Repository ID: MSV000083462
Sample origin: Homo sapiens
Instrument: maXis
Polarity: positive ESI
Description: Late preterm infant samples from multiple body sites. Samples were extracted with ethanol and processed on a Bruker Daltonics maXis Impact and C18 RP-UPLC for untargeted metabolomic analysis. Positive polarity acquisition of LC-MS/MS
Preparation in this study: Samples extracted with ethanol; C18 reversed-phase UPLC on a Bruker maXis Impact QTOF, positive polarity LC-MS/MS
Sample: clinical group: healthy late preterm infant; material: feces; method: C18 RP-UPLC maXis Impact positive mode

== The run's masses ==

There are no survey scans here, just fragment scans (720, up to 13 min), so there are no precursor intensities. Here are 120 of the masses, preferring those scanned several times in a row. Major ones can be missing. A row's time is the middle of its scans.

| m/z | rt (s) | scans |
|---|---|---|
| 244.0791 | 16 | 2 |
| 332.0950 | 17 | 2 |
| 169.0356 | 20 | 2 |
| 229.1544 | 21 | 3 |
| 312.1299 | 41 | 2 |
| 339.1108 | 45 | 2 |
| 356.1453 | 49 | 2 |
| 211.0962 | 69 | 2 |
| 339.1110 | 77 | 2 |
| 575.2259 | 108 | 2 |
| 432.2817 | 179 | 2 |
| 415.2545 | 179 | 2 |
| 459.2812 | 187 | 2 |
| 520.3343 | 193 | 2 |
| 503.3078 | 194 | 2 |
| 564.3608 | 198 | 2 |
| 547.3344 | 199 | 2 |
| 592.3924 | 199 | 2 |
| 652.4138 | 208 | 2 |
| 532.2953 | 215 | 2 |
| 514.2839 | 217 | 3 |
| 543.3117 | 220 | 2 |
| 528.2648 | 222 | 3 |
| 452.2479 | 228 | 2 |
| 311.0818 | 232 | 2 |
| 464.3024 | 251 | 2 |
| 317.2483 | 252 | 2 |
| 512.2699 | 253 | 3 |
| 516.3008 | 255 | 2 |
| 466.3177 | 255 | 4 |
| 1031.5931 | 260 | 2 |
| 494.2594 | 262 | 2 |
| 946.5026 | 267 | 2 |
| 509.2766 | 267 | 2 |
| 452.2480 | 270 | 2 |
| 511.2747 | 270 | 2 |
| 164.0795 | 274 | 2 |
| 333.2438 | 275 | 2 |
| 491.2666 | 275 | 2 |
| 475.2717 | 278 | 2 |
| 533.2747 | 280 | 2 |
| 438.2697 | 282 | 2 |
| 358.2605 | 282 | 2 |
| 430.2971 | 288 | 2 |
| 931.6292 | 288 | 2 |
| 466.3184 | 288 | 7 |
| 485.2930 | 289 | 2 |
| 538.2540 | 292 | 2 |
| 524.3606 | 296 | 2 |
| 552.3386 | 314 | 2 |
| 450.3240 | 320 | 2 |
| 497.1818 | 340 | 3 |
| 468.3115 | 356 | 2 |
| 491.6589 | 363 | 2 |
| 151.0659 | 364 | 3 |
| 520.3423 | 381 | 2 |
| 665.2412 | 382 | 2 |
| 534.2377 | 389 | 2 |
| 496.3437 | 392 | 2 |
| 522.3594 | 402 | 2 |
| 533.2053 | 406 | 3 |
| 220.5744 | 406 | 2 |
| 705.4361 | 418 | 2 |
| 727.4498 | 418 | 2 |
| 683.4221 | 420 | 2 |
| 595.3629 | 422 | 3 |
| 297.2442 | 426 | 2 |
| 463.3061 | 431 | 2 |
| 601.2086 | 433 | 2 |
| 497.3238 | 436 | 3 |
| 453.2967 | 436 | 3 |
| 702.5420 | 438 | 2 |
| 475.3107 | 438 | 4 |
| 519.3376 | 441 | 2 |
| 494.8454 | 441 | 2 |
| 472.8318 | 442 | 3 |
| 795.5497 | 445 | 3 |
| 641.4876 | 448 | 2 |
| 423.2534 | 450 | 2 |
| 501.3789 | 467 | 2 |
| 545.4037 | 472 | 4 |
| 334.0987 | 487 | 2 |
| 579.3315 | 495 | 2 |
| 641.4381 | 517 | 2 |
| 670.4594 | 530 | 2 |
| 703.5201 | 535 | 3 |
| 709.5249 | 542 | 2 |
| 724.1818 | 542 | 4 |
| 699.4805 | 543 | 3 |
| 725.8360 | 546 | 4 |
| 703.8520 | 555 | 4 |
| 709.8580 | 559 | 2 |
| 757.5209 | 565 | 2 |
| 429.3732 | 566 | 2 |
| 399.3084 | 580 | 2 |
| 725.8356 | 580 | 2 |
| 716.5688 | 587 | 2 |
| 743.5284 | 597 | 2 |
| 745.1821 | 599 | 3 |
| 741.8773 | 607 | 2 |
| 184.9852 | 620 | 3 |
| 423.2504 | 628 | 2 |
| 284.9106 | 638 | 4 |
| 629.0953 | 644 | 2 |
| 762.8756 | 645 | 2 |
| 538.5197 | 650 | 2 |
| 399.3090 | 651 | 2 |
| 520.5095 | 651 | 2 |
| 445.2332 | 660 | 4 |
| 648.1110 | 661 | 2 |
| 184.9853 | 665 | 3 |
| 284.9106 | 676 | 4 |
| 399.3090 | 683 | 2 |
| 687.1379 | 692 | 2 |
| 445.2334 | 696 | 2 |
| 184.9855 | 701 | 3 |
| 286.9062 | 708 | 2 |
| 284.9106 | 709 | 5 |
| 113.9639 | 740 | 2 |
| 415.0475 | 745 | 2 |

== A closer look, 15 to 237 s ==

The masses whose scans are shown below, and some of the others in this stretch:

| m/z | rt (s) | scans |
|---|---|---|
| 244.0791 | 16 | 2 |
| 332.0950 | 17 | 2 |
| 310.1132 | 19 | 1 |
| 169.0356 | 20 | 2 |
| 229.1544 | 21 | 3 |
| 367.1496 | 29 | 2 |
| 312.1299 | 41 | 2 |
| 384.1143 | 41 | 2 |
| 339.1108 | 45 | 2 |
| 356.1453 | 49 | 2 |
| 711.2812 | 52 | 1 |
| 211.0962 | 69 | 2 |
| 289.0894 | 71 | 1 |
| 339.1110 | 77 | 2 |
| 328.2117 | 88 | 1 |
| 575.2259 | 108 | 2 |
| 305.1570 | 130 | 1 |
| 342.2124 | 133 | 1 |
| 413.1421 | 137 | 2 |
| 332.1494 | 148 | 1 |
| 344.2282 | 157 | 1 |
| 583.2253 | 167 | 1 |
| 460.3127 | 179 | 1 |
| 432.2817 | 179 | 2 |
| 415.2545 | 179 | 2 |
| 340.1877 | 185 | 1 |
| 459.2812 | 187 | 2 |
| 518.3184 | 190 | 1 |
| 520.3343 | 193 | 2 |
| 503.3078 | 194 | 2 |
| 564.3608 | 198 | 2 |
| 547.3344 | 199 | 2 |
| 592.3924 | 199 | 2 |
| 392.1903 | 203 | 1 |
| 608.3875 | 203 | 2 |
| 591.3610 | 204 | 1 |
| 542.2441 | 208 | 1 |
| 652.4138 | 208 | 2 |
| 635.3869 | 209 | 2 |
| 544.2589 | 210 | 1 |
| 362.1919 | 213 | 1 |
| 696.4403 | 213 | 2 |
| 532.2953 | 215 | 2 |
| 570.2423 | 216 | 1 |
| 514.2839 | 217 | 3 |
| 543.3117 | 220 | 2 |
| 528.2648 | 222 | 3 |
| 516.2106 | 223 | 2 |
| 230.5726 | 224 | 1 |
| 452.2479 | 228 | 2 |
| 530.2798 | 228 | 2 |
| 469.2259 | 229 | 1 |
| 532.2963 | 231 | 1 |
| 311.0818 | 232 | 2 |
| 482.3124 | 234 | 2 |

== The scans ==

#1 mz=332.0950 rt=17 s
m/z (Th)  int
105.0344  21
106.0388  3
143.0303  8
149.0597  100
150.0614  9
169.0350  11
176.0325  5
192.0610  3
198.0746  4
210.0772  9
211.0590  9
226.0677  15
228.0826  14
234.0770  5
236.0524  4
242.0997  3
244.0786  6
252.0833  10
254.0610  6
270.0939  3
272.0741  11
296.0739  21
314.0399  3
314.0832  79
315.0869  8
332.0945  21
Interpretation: Ion C11H19NNaO9+, likely [M+Na]+ of C11H19NO9; structure open. Estimated probability 0.99. Class: Organooxygen compounds.
Annotated peaks:
  105.0344: C7H5O+
  149.0597: C9H9O2+
  169.0350: C4H9O7+
  210.0772: C10H12NO4+
  211.0590: C8H12NaO5+
  226.0677: C8H13NNaO5+
  244.0786: C8H15NNaO6+ (C3H4O3 lost)
  252.0833: C10H15NNaO5+ (CH4O4 lost)
  272.0741: C9H15NNaO7+ (C2H4O2 lost)
  314.0832: C11H17NNaO8+ (H2O lost)
  332.0945: C11H19NNaO9+ (precursor)
Structure candidates for C11H19NO9 [M+Na]+, most likely first:
  N-acetylneuraminate, CC(=O)NC1C(O)CC(O)(C(=O)O)OC1C(O)C(O)CO 0.28
  Aceneuramic acid, CC(=O)NC(C(O)CC(=O)C(=O)O)C(O)C(O)C(O)CO 0.10
  CC(=O)N(O)C1C(O)CC(O)(C(=O)O)OC1CC(O)CO 0.08
  CC(=O)NC1CC(O)(C(=O)O)OC(C(O)C(O)CO)C1O 0.07
  CC(=O)NC(O)(CC(=O)C(=O)O)CC(O)C(O)C(O)CO 0.06
  none of these 0.41

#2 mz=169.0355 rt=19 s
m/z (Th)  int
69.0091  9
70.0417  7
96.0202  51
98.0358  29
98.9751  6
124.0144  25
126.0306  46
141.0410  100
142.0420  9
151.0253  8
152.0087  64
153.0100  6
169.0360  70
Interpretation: [M+H]+, C5H4N4O3, O=c1[nH]c(=O)c2[nH]c(=O)[nH]c2[nH]1, Uric acid [level 2]. Belongs to Imidazopyrimidines.
Annotated peaks:
  69.0091: C2HN2O+
  96.0202: C3H2N3O+ (C2H3NO2 lost)
  98.0358: C3H4N3O+ (C2HNO2 lost)
  124.0144: C4H2N3O2+ (CH3NO lost)
  126.0306: C4H4N3O2+ (HNCO lost)
  141.0410: C4H5N4O2+ (CO lost)
  151.0253: C5H3N4O2+ (H2O lost)
  169.0360: C5H5N4O3+ (precursor)

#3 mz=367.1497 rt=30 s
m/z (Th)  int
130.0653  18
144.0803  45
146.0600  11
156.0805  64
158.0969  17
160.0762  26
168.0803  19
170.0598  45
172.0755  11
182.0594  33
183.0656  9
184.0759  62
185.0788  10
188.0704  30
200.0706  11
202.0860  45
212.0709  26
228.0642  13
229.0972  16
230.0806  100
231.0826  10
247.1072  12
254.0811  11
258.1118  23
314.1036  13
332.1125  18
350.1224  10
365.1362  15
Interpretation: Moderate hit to 1-beta-D-Glucopyranosyl-L-tryptophan, C1(O)C(CO)OC(n2cc(CC(N)C(=O)O)c3ccccc32)C(O)C1O; C17H22N2O7 as [M+H]+. The formula is firmer than the structure.
Annotated peaks:
  130.0653: C9H8N+
  144.0803: C10H10N+
  146.0600: C9H8NO+
  156.0805: C11H10N+
  158.0969: C11H12N+
  160.0762: C10H10NO+
  168.0803: C12H10N+
  170.0598: C11H8NO+
  182.0594: C12H8NO+
  184.0759: C12H10NO+
  188.0704: C11H10NO2+
  200.0706: C12H10NO2+
  202.0860: C12H12NO2+
  229.0972: C13H13N2O2+
  230.0806: C13H12NO3+
  258.1118: C15H16NO3+
  314.1036: C17H16NO5+ (2 H2O + NH3 lost)
  332.1125: C17H18NO6+ (H2O + NH3 lost)

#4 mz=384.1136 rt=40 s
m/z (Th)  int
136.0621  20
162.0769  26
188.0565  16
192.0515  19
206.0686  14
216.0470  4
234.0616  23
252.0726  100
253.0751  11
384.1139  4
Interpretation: S-N6-succinyladenosine, C14H17N5O8, [M+H]+, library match (level 2). SMILES O=C(O)CC(Nc1ncnc2c1ncn2C1OC(CO)C(O)C1O)C(=O)O A positional isomer or stereoisomer could give the same spectrum. Class: Nucleosides, nucleotides, and analogues / Purine nucleosides.
Annotated peaks:
  206.0686: C8H8N5O2+
  216.0470: C3H10N3O8+
  384.1139: C14H18N5O8+ (precursor)

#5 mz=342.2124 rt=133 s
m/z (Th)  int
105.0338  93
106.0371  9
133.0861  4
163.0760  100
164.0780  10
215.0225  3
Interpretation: Tentative formulas, best first: C14H32NO8+ 0.31; C18H32NO3S+ 0.12.

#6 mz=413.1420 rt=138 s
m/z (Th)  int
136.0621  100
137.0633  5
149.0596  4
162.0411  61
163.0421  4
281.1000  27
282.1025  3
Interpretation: C15H20N6O8, seen as [M+H]+. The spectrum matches N6-Threonylcarbamoyladenosine, CC(O)C(NC(=O)Nc1ncnc2c1ncn2C1OC(CO)C(O)C1O)C(=O)O (MSI level 2).
Annotated peaks:
  281.1000: C10H13N6O4+ (piece *n1cnc2c(NC(=O)NC(C(=O)O)C(C)O)ncnc21)

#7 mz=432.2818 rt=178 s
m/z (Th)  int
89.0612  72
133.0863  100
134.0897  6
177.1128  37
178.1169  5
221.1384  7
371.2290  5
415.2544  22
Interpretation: [M+NH4]+ of C18H38O10, probably Nonaethylene glycol, OCCOCCOCCOCCOCCOCCOCCOCCOCCO. Estimated probability 0.87. Class: Organooxygen compounds.
Annotated peaks:
  89.0612: C4H9O2+ (piece *CCOCCO)
  133.0863: C6H13O3+ (piece *CCOCCOCCO)
  177.1128: C8H17O4+ (piece *CCOCCOCCOCCO)
  221.1384: C10H21O5+ (piece *CCOCCOCCOCCOCCO)
  371.2290: C16H35O9+ (piece *OCCOCCOCCOCCOCCOCCOCCOCCO)
  415.2544: C18H39O10+ (NH3 lost)
Structure candidates for C18H38O10 [M+NH4]+, most likely first:
  Nonaethylene glycol, OCCOCCOCCOCCOCCOCCOCCOCCOCCO 0.87
  none of these 0.13

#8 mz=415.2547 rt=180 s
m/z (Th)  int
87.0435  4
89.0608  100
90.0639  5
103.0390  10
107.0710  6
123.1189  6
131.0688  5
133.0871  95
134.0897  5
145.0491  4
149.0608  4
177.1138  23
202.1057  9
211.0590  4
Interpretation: Appears at about the same time as scan 7, and together they fit one molecule, C18H38O10, as [M+NH4]+ there and [M+H]+ here. The ion is then C18H39O10+.
Annotated peaks:
  87.0435: C4H7O2+
  89.0608: C4H9O2+
  103.0390: C4H7O3+
  107.0710: C4H11O3+
  133.0871: C6H13O3+
  149.0608: C9H9O2+
  177.1138: C8H17O4+

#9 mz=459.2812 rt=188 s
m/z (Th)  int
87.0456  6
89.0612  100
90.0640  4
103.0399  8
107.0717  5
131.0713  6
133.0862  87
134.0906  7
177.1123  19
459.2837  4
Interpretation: decaethylene glycol, OCCOCCOCCOCCOCCOCCOCCOCCOCCOCCO; C20H42O11, [M+H]+. No standard was run. Estimated probability 0.91. Class: Organooxygen compounds.
Annotated peaks:
  87.0456: C4H7O2+
  89.0612: C4H9O2+ (piece *CCOCCO)
  103.0399: C4H7O3+
  107.0717: C4H11O3+ (piece *OCCOCCO)
  131.0713: C6H11O3+
  133.0862: C6H13O3+ (piece *CCOCCOCCO)
  177.1123: C8H17O4+ (piece *CCOCCOCCOCCO)
  459.2837: C20H43O11+ (precursor)
Structure candidates for C20H42O11 [M+H]+, most likely first:
  decaethylene glycol, OCCOCCOCCOCCOCCOCCOCCOCCOCCOCCO 0.91
  none of these 0.09

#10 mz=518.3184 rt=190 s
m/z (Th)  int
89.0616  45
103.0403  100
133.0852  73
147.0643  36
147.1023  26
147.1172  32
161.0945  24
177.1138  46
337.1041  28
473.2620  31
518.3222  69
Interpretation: Ion C22H48NO12+, likely [M+NH4]+ of C22H44O12; structure open. Estimated probability 0.87. Class: Carboxylic acids and derivatives.
Annotated peaks:
  103.0403: C4H7O3+
  133.0852: C6H13O3+
  147.1023: C7H15O3+
  147.1172: C11H15+
  177.1138: C8H17O4+
  473.2620: C20H41O12+ (C2H7N lost)
  518.3222: C22H48NO12+ (precursor)
Structure candidates for C22H44O12 [M+NH4]+, most likely first:
  CCOC(=O)COCCOCCOCCOCCOCCOCCOCCOCCOCCO (in silico) 0.20
  COC(=O)CCOCCOCCOCCOCCOCCOCCOCCOCCOCCO 0.03
  none of these 0.77

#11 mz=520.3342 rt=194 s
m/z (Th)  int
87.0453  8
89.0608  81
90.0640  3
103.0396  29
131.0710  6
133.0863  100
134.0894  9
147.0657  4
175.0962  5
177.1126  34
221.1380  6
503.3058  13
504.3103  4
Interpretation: undecaethylene glycol, OCCOCCOCCOCCOCCOCCOCCOCCOCCOCCOCCO; C22H46O12, [M+NH4]+. No standard was run. Estimated probability 0.94. Class: Organooxygen compounds.
Annotated peaks:
  87.0453: C4H7O2+
  89.0608: C4H9O2+ (piece *CCOCCO)
  103.0396: C4H7O3+
  131.0710: C6H11O3+
  133.0863: C6H13O3+ (piece *CCOCCOCCO)
  147.0657: C6H11O4+
  175.0962: C8H15O4+
  177.1126: C8H17O4+ (piece *CCOCCOCCOCCO)
  221.1380: C10H21O5+ (piece *CCOCCOCCOCCOCCO)
  503.3058: C22H47O12+ (NH3 lost)
Structure candidates for C22H46O12 [M+NH4]+, most likely first:
  undecaethylene glycol, OCCOCCOCCOCCOCCOCCOCCOCCOCCOCCOCCO 0.94
  none of these 0.06

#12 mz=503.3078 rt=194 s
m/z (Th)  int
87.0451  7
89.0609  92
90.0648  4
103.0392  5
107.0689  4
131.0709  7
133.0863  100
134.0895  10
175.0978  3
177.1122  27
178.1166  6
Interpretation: Comes out with scan 11, and the two masses fit one molecule, C22H46O12, as [M+NH4]+ there and [M+H]+ here. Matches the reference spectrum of undecaethylene glycol. Formula C22H46O12, ion [M+H]+, structure C(CO)OCCOCCOCCOCCOCCOCCOCCOCCOCCOCCO.
Annotated peaks:
  87.0451: C4H7O2+
  89.0609: C4H9O2+ (piece *CCOCCO)
  131.0709: C6H11O3+
  133.0863: C6H13O3+ (piece *CCOCCOCCO)
  175.0978: C8H15O4+
  177.1122: C8H17O4+ (piece *CCOCCOCCOCCO)

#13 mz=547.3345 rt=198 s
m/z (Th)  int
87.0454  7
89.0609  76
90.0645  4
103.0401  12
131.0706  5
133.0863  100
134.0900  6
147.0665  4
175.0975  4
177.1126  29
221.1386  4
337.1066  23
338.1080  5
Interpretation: [M+H]+ of C24H50O13, probably dodecaethylene glycol, OCCOCCOCCOCCOCCOCCOCCOCCOCCOCCOCCOCCO. Estimated probability 0.77.
Annotated peaks:
  87.0454: C4H7O2+
  89.0609: C4H9O2+ (piece *CCOCCO)
  103.0401: C4H7O3+
  131.0706: C6H11O3+
  133.0863: C6H13O3+ (piece *CCOCCOCCO)
  175.0975: C8H15O4+
  177.1126: C8H17O4+ (piece *CCOCCOCCOCCO)
Structure candidates for C24H50O13 [M+H]+, most likely first:
  dodecaethylene glycol, OCCOCCOCCOCCOCCOCCOCCOCCOCCOCCOCCOCCO 0.77
  none of these 0.23

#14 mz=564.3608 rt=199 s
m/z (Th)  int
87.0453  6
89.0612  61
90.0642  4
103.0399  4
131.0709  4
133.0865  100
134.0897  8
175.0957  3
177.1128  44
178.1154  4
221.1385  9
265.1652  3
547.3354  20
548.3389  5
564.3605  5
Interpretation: Comes out with scan 13, and the two masses fit one molecule, C24H50O13, as [M+H]+ there and [M+NH4]+ here. C24H50O13, seen as [M+NH4]+. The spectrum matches dodecaethylene glycol, OCCOCCOCCOCCOCCOCCOCCOCCOCCOCCOCCOCCO (MSI level 2). No standard was run, so an isomer is possible.
Annotated peaks:
  87.0453: C4H7O2+
  89.0612: C4H9O2+ (piece *CCOCCO)
  131.0709: C6H11O3+
  133.0865: C6H13O3+ (piece *CCOCCOCCO)
  175.0957: C8H15O4+
  177.1128: C8H17O4+ (piece *CCOCCOCCOCCO)
  221.1385: C10H21O5+ (piece *CCOCCOCCOCCOCCO)
  265.1652: C12H25O6+ (piece *CCOCCOCCOCCOCCOCCO)
  547.3354: C24H51O13+ (NH3 lost)
  564.3605: C24H54NO13+ (precursor)

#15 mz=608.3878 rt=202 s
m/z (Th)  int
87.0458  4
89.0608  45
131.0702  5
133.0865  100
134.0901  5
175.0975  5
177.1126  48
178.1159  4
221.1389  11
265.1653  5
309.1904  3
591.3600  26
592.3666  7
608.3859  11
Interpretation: Tentative: HO-PEG13-OH (C26H54O14, [M+NH4]+), OCCOCCOCCOCCOCCOCCOCCOCCOCCOCCOCCOCCOCCO, or a close isomer.
Annotated peaks:
  89.0608: C4H9O2+
  133.0865: C6H13O3+
  177.1126: C8H17O4+
  221.1389: C10H21O5+
  265.1653: C12H25O6+
  309.1904: C14H29O7+
  608.3859: C26H58NO14+ (precursor)

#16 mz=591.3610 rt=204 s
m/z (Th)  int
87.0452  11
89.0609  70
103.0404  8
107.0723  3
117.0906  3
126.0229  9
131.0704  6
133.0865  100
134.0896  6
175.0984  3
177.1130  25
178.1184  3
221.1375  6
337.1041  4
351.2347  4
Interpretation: Elutes with scan 15, and together they fit one molecule, C26H54O14, as [M+NH4]+ there and [M+H]+ here. [M+H]+ of C26H54O14. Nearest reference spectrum HO-PEG13-OH, OCCOCCOCCOCCOCCOCCOCCOCCOCCOCCOCCOCCOCCO; the fit is partial, so an isomer is as likely.
Annotated peaks:
  87.0452: C4H7O2+
  89.0609: C4H9O2+
  117.0906: C6H13O2+
  131.0704: C6H11O3+
  133.0865: C6H13O3+
  175.0984: C8H15O4+
  177.1130: C8H17O4+
  221.1375: C10H21O5+

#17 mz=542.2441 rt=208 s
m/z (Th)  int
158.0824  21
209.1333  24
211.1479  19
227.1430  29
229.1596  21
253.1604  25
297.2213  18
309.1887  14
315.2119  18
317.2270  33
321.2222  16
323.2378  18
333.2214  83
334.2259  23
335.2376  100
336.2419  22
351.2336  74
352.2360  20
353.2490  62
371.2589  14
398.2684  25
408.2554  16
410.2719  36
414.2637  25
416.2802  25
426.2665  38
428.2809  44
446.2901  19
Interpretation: Tentative formulas, best first: C26H40NO9S+ 0.54. Assuming C26H40NO9S+: assigned ions: 446.2901 C26H40NO5+, 426.2665 C23H40NO4S+, 416.2802 C25H38NO4+, 414.2637 C25H36NO4+, 410.2719 C23H40NO3S+, 398.2684 C25H36NO3+, 371.2589 C24H35O3+, 353.2490 C24H33O2+, 335.2376 C24H31O+, 333.2214 C24H29O+, 323.2378 C23H31O+, 321.2222 C23H29O+, 317.2270 C24H29+, 315.2119 C24H27+, 309.1887 C18H29O2S+, 297.2213 C21H29O+, 253.1604 C18H21O+, 229.1596 C16H21O+, 227.1430 C16H19O+, 211.1479 C16H19+, 209.1333 C16H17+, 158.0824 C7H12NO3+.

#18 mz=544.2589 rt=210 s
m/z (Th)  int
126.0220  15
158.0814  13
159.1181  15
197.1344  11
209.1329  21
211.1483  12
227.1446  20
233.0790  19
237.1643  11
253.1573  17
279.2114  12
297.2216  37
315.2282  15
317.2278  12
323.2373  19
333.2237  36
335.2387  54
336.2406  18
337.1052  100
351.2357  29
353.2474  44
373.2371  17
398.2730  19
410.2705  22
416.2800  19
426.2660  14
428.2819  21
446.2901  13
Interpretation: Ion formula probably C26H42NO9S+. Estimated probability 0.78. Class: Steroids and steroid derivatives.
Annotated peaks:
  126.0220: C2H8NO3S+
  158.0814: C7H12NO3+
  159.1181: C12H15+
  197.1344: C15H17+
  209.1329: C16H17+
  211.1483: C16H19+
  227.1446: C16H19O+
  237.1643: C18H21+
  279.2114: C21H27+
  297.2216: C21H29O+
  317.2278: C24H29+
  323.2373: C23H31O+
  353.2474: C24H33O2+
  373.2371: C23H33O4+
  416.2800: C25H38NO4+
  428.2819: C23H42NO4S+
  446.2901: C26H40NO5+ (H2O4S lost)
Structure candidates for C26H41NO9S [M+H]+, most likely first:
  Glycocholenate sulfate, CC(C=CC(=O)NCC(=O)O)C1CCC2C3C(O)CC4CC(OS(=O)(=O)O)CCC4(C)C3CC(O)C12C 0.23
  CC(CCC(=O)NCC(=O)O)C1CCC2C3C(O)C=C4CC(OS(=O)(=O)O)CCC4(C)C3CC(O)C12C 0.14
  none of these 0.63

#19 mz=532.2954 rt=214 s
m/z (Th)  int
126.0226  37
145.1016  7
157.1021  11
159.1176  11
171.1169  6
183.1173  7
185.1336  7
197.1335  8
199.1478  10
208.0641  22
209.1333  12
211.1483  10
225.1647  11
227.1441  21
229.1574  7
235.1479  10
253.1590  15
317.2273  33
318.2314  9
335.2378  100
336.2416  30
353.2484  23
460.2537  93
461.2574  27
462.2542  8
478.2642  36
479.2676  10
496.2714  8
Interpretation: Ion C26H46NO8S+, likely [M+H]+ of C26H45NO8S; structure open. Estimated probability 0.98. Class: Steroids and steroid derivatives.
Annotated peaks:
  126.0226: C2H8NO3S+
  145.1016: C11H13+
  157.1021: C12H13+
  159.1176: C12H15+
  171.1169: C13H15+
  183.1173: C14H15+
  185.1336: C14H17+
  197.1335: C15H17+
  199.1478: C15H19+
  208.0641: C7H14NO4S+
  209.1333: C16H17+
  211.1483: C16H19+
  225.1647: C17H21+
  227.1441: C16H19O+
  235.1479: C18H19+
  253.1590: C18H21O+
  317.2273: C24H29+
  335.2378: C24H31O+
  353.2484: C24H33O2+
  460.2537: C26H38NO4S+
  462.2542: C22H40NO7S+ (C4H6O lost)
  478.2642: C26H40NO5S+ (3 H2O lost)
  496.2714: C26H42NO6S+ (2 H2O lost)
Structure candidates for C26H45NO8S [M+H]+, most likely first:
  CC(CCC(=O)NCCS(=O)(=O)O)C1CCC2(O)C3C(O)CC4CC(O)CC(O)C4(C)C3CCC12C 0.04
  CC(CCC(=O)NCCS(=O)(=O)O)C1CCC2C3C(O)C(O)C4CC(O)CCC4(C)C3CC(O)C12C (in silico) 0.03
  CC(CCC(=O)NCCS(=O)(=O)O)C1CCC2C3C(O)CC4CC(O)CC(O)C4(C)C3CC(O)C12C (in silico) 0.03
  none of these 0.90

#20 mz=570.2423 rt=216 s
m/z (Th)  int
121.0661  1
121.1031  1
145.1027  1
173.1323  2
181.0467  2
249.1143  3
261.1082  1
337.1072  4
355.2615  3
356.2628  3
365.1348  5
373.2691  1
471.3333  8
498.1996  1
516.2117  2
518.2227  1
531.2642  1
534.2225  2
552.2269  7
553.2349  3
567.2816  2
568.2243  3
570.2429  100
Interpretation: Losses from the precursor: 2 H2O to 534.2225, 3 H2O to 516.2117. Small ions: 145.1027 C11H13+, 121.0661 C8H9O+.

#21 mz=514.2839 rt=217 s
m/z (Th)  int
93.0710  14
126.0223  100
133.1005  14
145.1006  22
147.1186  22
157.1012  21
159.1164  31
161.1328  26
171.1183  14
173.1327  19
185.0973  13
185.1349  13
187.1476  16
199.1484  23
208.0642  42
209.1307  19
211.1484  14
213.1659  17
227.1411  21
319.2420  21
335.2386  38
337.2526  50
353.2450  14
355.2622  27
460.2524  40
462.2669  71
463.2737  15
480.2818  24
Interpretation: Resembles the [M+H-H2O]+ spectrum of taurohyocholic acid (CC(CCC(=O)NCCS(=O)(=O)O)C1CCC2C3C(O)C(O)C4CC(O)CCC4(C)C3CCC12C, m/z 498.2884); the precursor differs by +O. That gives C26H44NO7S+. The formula is firmer than the structure.
Annotated peaks:
  126.0223: C2H8NO3S+
  133.1005: C10H13+
  145.1006: C11H13+
  147.1186: C11H15+
  157.1012: C12H13+
  159.1164: C12H15+
  161.1328: C12H17+
  171.1183: C13H15+
  173.1327: C13H17+
  187.1476: C14H19+
  199.1484: C15H19+
  208.0642: C7H14NO4S+
  211.1484: C16H19+
  213.1659: C16H21+
  319.2420: C24H31+
  335.2386: C24H31O+
  337.2526: C24H33O+
  355.2622: C24H35O2+

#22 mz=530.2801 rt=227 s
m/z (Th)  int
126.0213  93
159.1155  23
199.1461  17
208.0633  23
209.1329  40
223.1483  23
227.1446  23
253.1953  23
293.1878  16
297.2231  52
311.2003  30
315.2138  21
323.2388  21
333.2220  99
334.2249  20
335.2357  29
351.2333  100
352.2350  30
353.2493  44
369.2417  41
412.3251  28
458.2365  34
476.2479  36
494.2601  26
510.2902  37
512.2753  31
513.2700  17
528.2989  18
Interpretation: Ion C26H44NO8S+, likely [M+H]+ of C26H43NO8S; structure open. Estimated probability 0.91. Class: Steroids and steroid derivatives.
Annotated peaks:
  126.0213: C2H8NO3S+
  208.0633: C7H14NO4S+
  209.1329: C16H17+
  223.1483: C17H19+
  227.1446: C16H19O+
  253.1953: C19H25+
  297.2231: C21H29O+
  333.2220: C24H29O+
  335.2357: C24H31O+
  351.2333: C24H31O2+
  369.2417: C24H33O3+
  458.2365: C26H36NO4S+
  476.2479: C26H38NO5S+ (3 H2O lost)
  494.2601: C26H40NO6S+ (2 H2O lost)

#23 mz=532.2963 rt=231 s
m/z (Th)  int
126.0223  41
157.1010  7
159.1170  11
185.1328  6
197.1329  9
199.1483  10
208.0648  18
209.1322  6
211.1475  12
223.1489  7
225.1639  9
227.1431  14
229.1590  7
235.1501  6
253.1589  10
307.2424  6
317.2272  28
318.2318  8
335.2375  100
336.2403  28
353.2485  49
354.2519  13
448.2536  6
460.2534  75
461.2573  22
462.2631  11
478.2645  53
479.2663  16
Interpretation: Ion C26H46NO8S+, likely [M+H]+ of C26H45NO8S; structure open. Estimated probability 0.97. Class: Steroids and steroid derivatives.
Annotated peaks:
  126.0223: C2H8NO3S+
  157.1010: C12H13+
  159.1170: C12H15+
  185.1328: C14H17+
  197.1329: C15H17+
  199.1483: C15H19+
  208.0648: C7H14NO4S+
  209.1322: C16H17+
  211.1475: C16H19+
  223.1489: C17H19+
  225.1639: C17H21+
  227.1431: C16H19O+
  229.1590: C16H21O+
  235.1501: C18H19+
  253.1589: C18H21O+
  307.2424: C23H31+
  317.2272: C24H29+
  335.2375: C24H31O+
  353.2485: C24H33O2+
  448.2536: C25H38NO4S+
  460.2534: C26H38NO4S+
  478.2645: C26H40NO5S+ (3 H2O lost)
Structure candidates for C26H45NO8S [M+H]+, most likely first:
  CC(CCC(=O)NCCS(=O)(=O)O)C1CCC2C3C(O)CC4C(O)C(O)CCC4(C)C3CC(O)C12C 0.05
  CC(CCC(=O)NCCS(=O)(=O)O)C1CCC2C3C(O)C(O)C4CC(O)CCC4(C)C3CC(O)C12C (in silico) 0.04
  CC(CCC(=O)NCCS(=O)(=O)O)C1CCC2(O)C3C(O)CC4CC(O)CC(O)C4(C)C3CCC12C 0.04
  none of these 0.87

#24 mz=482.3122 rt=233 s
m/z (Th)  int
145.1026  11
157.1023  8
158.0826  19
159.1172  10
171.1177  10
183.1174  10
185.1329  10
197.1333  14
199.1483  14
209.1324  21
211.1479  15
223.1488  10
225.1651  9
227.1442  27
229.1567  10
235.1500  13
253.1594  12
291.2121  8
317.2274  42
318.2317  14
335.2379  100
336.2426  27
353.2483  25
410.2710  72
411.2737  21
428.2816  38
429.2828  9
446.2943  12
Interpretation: Level 3: related to the [M+H]+ ion of 3alpha,6beta,7beta,12alpha-Tetrahydroxy-5beta-cholan-24-oic Acid, CC(CCC(=O)O)C1CCC2C3C(O)C(O)C4CC(O)CCC4(C)C3CC(O)C12C, with +C2H3NO (+57.0215 Da). Ion C26H44NO7+, neutral C26H43NO7. The formula is firmer than the structure.
Annotated peaks:
  145.1026: C11H13+
  157.1023: C12H13+
  159.1172: C12H15+
  171.1177: C13H15+
  183.1174: C14H15+
  185.1329: C14H17+
  197.1333: C15H17+
  199.1483: C15H19+
  209.1324: C16H17+
  211.1479: C16H19+
  223.1488: C17H19+
  225.1651: C17H21+
  227.1442: C16H19O+
  235.1500: C18H19+
  253.1594: C18H21O+
  317.2274: C24H29+
  335.2379: C24H31O+
  353.2483: C24H33O2+
  410.2710: C26H36NO3+
  428.2816: C26H38NO4+ (3 H2O lost)

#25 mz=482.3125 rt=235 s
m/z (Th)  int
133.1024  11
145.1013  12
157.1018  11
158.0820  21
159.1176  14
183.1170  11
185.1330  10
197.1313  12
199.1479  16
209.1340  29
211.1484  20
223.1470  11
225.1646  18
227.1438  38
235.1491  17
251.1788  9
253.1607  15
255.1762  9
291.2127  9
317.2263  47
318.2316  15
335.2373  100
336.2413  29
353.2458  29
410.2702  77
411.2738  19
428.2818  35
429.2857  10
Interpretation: Ion C26H44NO7+, likely [M+H]+ of C26H43NO7; structure open. Estimated probability 0.98. Class: Steroids and steroid derivatives.
Annotated peaks:
  133.1024: C10H13+
  145.1013: C11H13+
  157.1018: C12H13+
  158.0820: C7H12NO3+
  159.1176: C12H15+
  183.1170: C14H15+
  185.1330: C14H17+
  199.1479: C15H19+
  209.1340: C16H17+
  211.1484: C16H19+
  225.1646: C17H21+
  227.1438: C16H19O+
  235.1491: C18H19+
  251.1788: C19H23+
  253.1607: C18H21O+
  255.1762: C18H23O+
  317.2263: C24H29+
  335.2373: C24H31O+
  353.2458: C24H33O2+
  410.2702: C26H36NO3+
  428.2818: C26H38NO4+ (3 H2O lost)
Structure candidates for C26H43NO7 [M+H]+, most likely first:
  CC(CCC(=O)NCC(=O)O)C1CCC2C3C(O)CC4C(O)C(O)CCC4(C)C3CC(O)C12C 0.06
  CC(CCC(=O)NCC(=O)O)C1CCC2C3C(O)C(O)C4CC(O)CCC4(C)C3CC(O)C12C (in silico) 0.05
  CC(CCC(=O)NCC(=O)O)C1CCC2C3C(O)CC4CC(O)CC(O)C4(C)C3CC(O)C12C (in silico) 0.03
  none of these 0.86

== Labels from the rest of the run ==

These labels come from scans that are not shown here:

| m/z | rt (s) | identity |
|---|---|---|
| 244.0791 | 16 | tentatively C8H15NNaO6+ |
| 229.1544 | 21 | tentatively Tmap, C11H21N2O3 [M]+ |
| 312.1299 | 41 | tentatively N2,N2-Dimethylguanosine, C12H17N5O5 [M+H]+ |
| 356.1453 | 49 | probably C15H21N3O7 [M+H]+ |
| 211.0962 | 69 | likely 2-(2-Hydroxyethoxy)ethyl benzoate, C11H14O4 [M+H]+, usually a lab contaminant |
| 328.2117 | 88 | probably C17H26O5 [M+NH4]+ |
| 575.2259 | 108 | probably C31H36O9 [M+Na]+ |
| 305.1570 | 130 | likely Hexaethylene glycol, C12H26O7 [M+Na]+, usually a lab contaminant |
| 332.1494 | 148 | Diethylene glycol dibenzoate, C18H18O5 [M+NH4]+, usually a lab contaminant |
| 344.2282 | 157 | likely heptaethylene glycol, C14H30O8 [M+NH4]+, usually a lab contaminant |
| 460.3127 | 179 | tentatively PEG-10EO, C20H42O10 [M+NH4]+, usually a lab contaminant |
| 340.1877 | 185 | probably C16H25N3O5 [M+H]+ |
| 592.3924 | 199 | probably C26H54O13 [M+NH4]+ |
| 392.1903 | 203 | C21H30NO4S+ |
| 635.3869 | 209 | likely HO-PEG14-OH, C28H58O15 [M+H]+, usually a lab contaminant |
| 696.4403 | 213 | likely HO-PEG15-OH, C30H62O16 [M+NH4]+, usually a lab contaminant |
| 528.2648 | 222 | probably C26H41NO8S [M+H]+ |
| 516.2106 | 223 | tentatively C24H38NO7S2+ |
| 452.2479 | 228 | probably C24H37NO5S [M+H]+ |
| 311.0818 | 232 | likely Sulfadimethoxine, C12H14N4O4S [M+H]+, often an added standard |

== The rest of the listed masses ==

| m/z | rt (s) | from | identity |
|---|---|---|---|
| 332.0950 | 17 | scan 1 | probably C11H19NO9 [M+Na]+ |
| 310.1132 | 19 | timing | probably [M+H]+ of the molecule that gives 332.0950 (C11H19NO9) |
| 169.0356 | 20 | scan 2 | putatively Uric acid, C5H4N4O3 [M+H]+ |
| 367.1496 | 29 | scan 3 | tentatively 1-beta-D-Glucopyranosyl-L-tryptophan or an isomer, C17H22N2O7 [M+H]+ |
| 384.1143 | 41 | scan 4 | putatively S-N6-succinyladenosine, C14H17N5O8 [M+H]+ |
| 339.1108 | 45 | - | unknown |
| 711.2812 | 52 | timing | probably [2M+H]+ of the molecule that gives 356.1453 (C15H21N3O7) |
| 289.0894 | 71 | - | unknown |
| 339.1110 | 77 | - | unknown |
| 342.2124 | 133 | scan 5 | unknown |
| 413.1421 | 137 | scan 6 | putatively N6-Threonylcarbamoyladenosine, C15H20N6O8 [M+H]+ |
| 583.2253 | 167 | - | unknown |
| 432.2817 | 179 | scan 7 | likely Nonaethylene glycol, C18H38O10 [M+NH4]+, usually a lab contaminant |
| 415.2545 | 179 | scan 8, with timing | probably [M+H]+ of the molecule that gives 432.2817 (likely Nonaethylene glycol), usually a lab contaminant |
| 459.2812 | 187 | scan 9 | decaethylene glycol, C20H42O11 [M+H]+, usually a lab contaminant |
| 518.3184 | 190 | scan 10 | probably C22H44O12 [M+NH4]+ |
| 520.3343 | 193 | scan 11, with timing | probably [M+NH4]+ of the molecule that gives 503.3078 (putatively undecaethylene glycol), usually a lab contaminant |
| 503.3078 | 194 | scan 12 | putatively undecaethylene glycol, C22H46O12 [M+H]+, usually a lab contaminant |
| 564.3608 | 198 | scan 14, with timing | probably [M+NH4]+ of the molecule that gives 547.3344 (likely dodecaethylene glycol), usually a lab contaminant |
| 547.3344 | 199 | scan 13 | likely dodecaethylene glycol, C24H50O13 [M+H]+, usually a lab contaminant |
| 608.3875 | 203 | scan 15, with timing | probably [M+NH4]+ of the molecule that gives 591.3610 (tentatively HO-PEG13-OH or an isomer), usually a lab contaminant |
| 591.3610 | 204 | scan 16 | tentatively HO-PEG13-OH or an isomer, C26H54O14 [M+H]+, usually a lab contaminant |
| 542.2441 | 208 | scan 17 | unknown |
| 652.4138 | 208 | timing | probably [M+NH4]+ of the molecule that gives 635.3869 (likely HO-PEG14-OH), usually a lab contaminant |
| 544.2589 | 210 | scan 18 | tentatively C26H42NO9S+ |
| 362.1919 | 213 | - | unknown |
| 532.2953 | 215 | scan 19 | probably C26H45NO8S [M+H]+ |
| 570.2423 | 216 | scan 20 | unknown |
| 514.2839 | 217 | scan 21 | C26H44NO7S+ |
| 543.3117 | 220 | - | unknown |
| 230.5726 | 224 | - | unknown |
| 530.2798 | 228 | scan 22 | probably C26H43NO8S [M+H]+ |
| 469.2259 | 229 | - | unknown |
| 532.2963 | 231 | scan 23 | probably C26H45NO8S [M+H]+ |
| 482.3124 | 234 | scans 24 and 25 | probably C26H43NO7 [M+H]+ |

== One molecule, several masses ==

- At 17 s, 2 masses probably come from one molecule, C11H19NO9: 332.0950 [M+Na]+ and 310.1132 [M+H]+.
- At 49 s, 2 masses probably come from one molecule, C15H21N3O7: 356.1453 [M+H]+ and 711.2812 [2M+H]+.
- At 179 s, 2 masses probably come from one molecule, likely Nonaethylene glycol (C18H38O10), usually a lab contaminant: 432.2817 [M+NH4]+ and 415.2545 [M+H]+.
- At 194 s, 2 masses probably come from one molecule, putatively undecaethylene glycol (C22H46O12), usually a lab contaminant: 503.3078 [M+H]+ and 520.3343 [M+NH4]+.
- At 199 s, 2 masses probably come from one molecule, likely dodecaethylene glycol (C24H50O13), usually a lab contaminant: 547.3344 [M+H]+ and 564.3608 [M+NH4]+.
- At 204 s, 2 masses probably come from one molecule, tentatively HO-PEG13-OH or an isomer (C26H54O14), usually a lab contaminant: 591.3610 [M+H]+ and 608.3875 [M+NH4]+.
- At 209 s, 2 masses probably come from one molecule, likely HO-PEG14-OH (C28H58O15), usually a lab contaminant: 635.3869 [M+H]+ and 652.4138 [M+NH4]+.